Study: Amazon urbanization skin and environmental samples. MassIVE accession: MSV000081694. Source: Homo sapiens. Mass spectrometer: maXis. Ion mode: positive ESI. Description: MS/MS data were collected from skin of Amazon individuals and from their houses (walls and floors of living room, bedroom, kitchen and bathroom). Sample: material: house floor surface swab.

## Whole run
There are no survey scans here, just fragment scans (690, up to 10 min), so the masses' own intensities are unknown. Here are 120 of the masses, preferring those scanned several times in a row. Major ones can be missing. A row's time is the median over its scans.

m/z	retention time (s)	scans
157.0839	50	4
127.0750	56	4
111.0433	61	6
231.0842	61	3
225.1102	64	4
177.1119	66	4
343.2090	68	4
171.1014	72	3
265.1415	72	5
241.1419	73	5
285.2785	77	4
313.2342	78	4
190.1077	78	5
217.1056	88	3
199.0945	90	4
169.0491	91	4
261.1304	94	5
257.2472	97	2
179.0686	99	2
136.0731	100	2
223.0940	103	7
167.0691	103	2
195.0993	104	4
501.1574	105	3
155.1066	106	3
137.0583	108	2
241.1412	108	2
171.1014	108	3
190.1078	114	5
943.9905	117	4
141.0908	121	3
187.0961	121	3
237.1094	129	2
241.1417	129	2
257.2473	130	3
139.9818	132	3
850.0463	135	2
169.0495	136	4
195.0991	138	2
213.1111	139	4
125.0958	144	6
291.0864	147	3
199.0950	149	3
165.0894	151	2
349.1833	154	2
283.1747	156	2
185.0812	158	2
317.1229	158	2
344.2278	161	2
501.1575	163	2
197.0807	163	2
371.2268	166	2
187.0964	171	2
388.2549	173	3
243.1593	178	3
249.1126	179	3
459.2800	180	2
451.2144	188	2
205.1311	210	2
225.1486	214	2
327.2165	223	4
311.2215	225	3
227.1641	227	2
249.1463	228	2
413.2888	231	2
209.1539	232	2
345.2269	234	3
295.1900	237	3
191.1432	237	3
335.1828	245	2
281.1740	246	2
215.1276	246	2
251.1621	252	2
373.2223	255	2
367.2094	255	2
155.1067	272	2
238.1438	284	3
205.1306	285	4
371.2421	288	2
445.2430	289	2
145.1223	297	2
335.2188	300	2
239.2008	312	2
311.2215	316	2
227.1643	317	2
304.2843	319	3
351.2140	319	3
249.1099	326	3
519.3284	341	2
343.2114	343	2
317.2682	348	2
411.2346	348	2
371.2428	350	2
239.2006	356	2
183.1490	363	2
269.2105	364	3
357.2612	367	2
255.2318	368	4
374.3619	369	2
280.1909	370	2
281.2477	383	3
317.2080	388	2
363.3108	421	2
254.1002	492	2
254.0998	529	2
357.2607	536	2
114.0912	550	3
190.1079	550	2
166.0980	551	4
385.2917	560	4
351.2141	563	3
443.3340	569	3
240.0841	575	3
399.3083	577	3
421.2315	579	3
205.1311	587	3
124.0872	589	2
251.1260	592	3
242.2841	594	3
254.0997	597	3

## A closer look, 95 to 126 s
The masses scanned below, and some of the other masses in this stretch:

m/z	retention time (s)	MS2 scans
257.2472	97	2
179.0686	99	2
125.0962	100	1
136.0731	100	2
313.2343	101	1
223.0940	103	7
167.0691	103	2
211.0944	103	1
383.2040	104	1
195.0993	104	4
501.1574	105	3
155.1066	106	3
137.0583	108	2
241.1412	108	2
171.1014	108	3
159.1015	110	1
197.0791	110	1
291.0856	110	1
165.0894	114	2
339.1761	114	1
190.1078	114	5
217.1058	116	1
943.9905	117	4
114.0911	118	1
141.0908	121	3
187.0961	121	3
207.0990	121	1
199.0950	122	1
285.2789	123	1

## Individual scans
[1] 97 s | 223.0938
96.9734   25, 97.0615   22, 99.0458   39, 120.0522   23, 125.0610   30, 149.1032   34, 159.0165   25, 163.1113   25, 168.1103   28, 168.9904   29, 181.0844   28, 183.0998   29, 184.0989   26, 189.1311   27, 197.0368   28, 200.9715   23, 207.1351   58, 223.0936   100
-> Ion formula probably C10H16NaO4+. Another ion of the same compound would help confirm this. Some main peaks are unassigned, so the spectrum may be mixed.

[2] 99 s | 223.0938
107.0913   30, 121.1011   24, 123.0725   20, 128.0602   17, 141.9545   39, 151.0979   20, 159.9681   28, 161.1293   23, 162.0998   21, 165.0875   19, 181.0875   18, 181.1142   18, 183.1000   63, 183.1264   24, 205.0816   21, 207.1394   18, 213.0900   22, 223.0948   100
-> Ion formula probably C10H16NaO4+. Another ion of the same compound would help confirm this.

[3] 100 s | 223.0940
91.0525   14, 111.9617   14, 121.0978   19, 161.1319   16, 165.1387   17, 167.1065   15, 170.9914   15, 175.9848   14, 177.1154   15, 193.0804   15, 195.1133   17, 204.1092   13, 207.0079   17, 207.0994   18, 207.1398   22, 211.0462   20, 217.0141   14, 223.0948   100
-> Mass differences fit C5H8O4 to 91.0525. Ion formula probably C10H16NaO4+. Some main peaks are unassigned, so the spectrum may be mixed.

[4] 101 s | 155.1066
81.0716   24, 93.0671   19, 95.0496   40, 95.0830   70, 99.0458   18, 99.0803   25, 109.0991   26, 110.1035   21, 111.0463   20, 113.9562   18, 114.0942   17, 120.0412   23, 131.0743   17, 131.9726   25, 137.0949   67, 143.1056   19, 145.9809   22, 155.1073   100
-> Mass differences fit H2O to 137.0949. Ion formula C9H15O2+; adduct and structure open.

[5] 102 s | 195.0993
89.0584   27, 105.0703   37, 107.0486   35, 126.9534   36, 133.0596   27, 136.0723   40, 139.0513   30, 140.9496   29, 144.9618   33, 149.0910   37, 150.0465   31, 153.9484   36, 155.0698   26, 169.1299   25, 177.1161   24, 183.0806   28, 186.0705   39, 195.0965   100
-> No confident formula. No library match.

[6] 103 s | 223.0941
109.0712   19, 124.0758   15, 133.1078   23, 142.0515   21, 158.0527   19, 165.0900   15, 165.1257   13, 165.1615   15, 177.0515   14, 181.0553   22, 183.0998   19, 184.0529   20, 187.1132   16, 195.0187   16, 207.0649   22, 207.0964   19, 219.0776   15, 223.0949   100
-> Mass differences fit C2H6O to 177.0515. Ion formula probably C10H16NaO4+. This scan alone may not settle the call. Some main peaks are unassigned, so the spectrum may be mixed.

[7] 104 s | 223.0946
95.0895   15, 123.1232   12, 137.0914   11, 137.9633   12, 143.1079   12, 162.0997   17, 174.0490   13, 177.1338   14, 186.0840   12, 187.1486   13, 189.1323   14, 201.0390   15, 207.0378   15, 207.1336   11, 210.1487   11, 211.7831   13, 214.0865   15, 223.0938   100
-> Ion formula probably C10H16NaO4+. This scan alone may not settle the call. Some main peaks are unassigned, so the spectrum may be mixed.

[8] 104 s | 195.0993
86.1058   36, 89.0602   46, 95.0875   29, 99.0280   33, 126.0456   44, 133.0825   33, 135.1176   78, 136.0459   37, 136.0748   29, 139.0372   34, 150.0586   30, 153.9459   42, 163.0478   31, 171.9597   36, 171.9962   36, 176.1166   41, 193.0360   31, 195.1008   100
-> Mass differences fit C4H8 to 139.0372. By mass alone: 89.0602 C4H9O2+. No confident formula. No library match.

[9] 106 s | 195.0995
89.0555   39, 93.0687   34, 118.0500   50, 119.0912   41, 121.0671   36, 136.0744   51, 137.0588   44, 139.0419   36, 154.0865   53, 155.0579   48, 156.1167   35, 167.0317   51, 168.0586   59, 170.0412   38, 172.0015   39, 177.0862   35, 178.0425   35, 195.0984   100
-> By mass alone: 118.0500 C4H8NO3+. No confident formula. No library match.

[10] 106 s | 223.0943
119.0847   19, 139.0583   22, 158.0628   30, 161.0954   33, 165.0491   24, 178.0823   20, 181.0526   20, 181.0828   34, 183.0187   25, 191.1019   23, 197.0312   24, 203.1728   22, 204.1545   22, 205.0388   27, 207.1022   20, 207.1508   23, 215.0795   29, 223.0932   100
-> Mass differences fit C2H2O to 181.0828. Ion formula probably C10H16NaO4+. Some main peaks are unassigned, so the spectrum may be mixed.

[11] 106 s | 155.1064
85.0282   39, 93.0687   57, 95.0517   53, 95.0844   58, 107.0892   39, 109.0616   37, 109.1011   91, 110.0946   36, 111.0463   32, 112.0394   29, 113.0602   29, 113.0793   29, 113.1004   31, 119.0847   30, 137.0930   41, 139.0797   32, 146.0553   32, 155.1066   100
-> Mass differences fit 2 H2O to 119.0847, C3H6 to 113.0602, CH2O2 to 109.1011, C2H4O2 to 95.0844. Ion formula C9H15O2+; adduct and structure open.

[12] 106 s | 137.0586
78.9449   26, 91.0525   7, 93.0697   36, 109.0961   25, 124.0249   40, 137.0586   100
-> Mass differences fit CO2 to 93.0697, CH2O2 to 91.0525. By mass alone: 93.0697 C7H9+. No confident formula. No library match.

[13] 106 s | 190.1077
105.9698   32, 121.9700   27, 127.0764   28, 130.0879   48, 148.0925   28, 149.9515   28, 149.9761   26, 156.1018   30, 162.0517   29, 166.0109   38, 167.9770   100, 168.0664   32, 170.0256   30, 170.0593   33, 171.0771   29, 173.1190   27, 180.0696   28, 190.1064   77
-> Ion formula probably C8H16NO4+. Some main peaks are unassigned, so the spectrum may be mixed.

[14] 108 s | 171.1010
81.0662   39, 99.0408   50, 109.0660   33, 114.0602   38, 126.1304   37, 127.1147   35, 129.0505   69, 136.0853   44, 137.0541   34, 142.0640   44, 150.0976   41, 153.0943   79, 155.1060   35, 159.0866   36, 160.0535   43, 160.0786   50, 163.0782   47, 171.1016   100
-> Ion formula C9H15O3+; adduct and structure open. This scan alone may not settle the call. Some main peaks are unassigned, so the spectrum may be mixed.

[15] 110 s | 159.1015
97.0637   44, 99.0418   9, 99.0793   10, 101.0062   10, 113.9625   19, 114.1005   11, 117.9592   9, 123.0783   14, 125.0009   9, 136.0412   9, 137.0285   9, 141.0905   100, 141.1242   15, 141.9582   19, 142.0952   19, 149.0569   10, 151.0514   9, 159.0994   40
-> Ion formula C8H15O3+; adduct and structure open.

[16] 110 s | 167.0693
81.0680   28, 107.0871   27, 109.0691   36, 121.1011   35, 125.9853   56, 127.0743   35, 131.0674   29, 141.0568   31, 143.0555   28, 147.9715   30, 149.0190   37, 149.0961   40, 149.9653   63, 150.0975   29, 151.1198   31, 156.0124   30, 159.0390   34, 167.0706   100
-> Mass differences fit C3H2O3 to 81.0680. No confident formula. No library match.

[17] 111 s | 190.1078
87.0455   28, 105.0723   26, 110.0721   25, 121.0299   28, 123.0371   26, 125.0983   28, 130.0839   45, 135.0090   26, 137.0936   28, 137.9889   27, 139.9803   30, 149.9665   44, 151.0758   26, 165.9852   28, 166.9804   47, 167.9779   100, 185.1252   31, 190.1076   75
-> Ion formula probably C8H16NO4+. Some main peaks are unassigned, so the spectrum may be mixed.

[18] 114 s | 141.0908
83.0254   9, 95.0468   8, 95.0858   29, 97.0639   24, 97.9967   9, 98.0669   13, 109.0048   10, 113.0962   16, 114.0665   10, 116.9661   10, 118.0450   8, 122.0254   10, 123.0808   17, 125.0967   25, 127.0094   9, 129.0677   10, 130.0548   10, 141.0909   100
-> Mass differences fit H2O to 123.0808, CO to 113.0962, CH2O2 to 95.0858. Ion formula C8H13O2+; adduct and structure open.

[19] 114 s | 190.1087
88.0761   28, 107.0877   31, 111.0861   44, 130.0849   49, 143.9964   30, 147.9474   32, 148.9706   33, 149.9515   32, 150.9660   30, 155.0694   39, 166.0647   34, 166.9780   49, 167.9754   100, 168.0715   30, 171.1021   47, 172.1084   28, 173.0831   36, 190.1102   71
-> Mass differences fit NH3 to 173.0831. By mass alone: 88.0761 C4H10NO+. No confident formula. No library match.

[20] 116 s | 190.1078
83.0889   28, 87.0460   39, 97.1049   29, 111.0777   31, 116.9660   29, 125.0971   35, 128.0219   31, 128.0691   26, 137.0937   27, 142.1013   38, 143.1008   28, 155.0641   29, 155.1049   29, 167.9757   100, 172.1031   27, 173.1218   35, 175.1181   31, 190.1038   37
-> Ion formula probably C8H16NO4+. This scan alone may not settle the call. Some main peaks are unassigned, so the spectrum may be mixed.

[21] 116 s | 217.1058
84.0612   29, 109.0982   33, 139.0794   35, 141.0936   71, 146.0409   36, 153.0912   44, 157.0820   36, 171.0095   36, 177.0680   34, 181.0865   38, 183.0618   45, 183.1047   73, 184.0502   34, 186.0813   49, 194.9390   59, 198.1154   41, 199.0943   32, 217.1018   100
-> Mass differences fit H2O to 199.0943. No confident formula. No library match.

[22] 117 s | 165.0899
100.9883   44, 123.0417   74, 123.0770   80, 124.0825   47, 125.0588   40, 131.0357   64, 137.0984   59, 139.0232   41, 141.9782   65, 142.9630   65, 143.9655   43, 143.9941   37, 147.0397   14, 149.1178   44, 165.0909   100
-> Mass differences fit C3H6 to 123.0417. No confident formula. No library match.

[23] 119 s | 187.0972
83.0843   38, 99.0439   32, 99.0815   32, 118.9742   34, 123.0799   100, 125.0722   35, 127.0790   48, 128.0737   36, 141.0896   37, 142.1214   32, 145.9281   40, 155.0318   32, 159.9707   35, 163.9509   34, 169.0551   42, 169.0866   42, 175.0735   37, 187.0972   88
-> Mass differences fit H2O to 169.0866, CH2O2 + H2O to 123.0799. Ion C9H15O4+, likely [M+H]+ of C9H14O4; structure open. Some main peaks are unassigned, so the spectrum may be mixed.

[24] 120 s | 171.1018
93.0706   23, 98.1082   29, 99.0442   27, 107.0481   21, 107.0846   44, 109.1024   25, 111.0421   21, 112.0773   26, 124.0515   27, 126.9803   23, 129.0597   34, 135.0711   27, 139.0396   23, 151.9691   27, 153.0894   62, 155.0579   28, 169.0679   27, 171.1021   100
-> Mass differences fit CH2O2 + H2O to 107.0846. Ion formula probably C9H15O3+.

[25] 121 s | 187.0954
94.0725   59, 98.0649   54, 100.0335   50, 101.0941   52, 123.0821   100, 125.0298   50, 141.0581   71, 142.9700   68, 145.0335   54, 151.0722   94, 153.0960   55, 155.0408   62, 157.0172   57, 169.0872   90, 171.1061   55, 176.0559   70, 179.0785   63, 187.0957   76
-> Mass differences fit C3H2O3 to 101.0941. Ion formula probably C9H15O4+. This scan alone may not settle the call. Some main peaks are unassigned, so the spectrum may be mixed.

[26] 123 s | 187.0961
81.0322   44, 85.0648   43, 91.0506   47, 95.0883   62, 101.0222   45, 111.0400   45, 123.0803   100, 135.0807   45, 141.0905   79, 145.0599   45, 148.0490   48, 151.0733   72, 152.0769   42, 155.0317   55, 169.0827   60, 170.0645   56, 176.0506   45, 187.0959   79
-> Mass differences fit CH2O2 to 141.0905, CH2O2 + H2O to 123.0803. Ion formula probably C9H15O4+. Some main peaks are unassigned, so the spectrum may be mixed.

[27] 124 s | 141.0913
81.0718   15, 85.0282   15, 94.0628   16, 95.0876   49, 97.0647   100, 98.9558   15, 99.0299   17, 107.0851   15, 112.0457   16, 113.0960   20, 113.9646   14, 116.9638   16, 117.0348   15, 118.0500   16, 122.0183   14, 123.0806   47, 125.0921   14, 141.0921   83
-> Mass differences fit H2O to 123.0806, CO to 113.0960, C4H8 to 85.0282. Ion formula C8H13O2+; adduct and structure open.

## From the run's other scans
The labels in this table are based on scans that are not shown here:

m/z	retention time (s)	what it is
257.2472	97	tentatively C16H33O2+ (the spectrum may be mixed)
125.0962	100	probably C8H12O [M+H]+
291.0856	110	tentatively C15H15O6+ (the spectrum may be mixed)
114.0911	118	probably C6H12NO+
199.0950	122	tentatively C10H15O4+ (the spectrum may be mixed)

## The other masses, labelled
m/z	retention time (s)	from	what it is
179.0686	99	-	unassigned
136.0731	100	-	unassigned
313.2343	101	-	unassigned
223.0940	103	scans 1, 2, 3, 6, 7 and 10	tentatively C10H16NaO4+ (the spectrum may be mixed)
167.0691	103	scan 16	unassigned
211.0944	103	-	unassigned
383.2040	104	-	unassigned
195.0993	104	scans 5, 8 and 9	unassigned
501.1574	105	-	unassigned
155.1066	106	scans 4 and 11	probably C9H15O2+
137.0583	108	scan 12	unassigned
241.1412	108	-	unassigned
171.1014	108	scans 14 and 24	probably C9H15O3+ (the spectrum may be mixed)
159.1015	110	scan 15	C8H15O3+
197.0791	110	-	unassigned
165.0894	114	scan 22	unassigned
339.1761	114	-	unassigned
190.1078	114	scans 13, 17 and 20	tentatively C8H16NO4+ (the spectrum may be mixed)
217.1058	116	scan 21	unassigned
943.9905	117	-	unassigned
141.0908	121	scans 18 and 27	probably C8H13O2+
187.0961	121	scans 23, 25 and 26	probably C9H14O4 [M+H]+ (the spectrum may be mixed)
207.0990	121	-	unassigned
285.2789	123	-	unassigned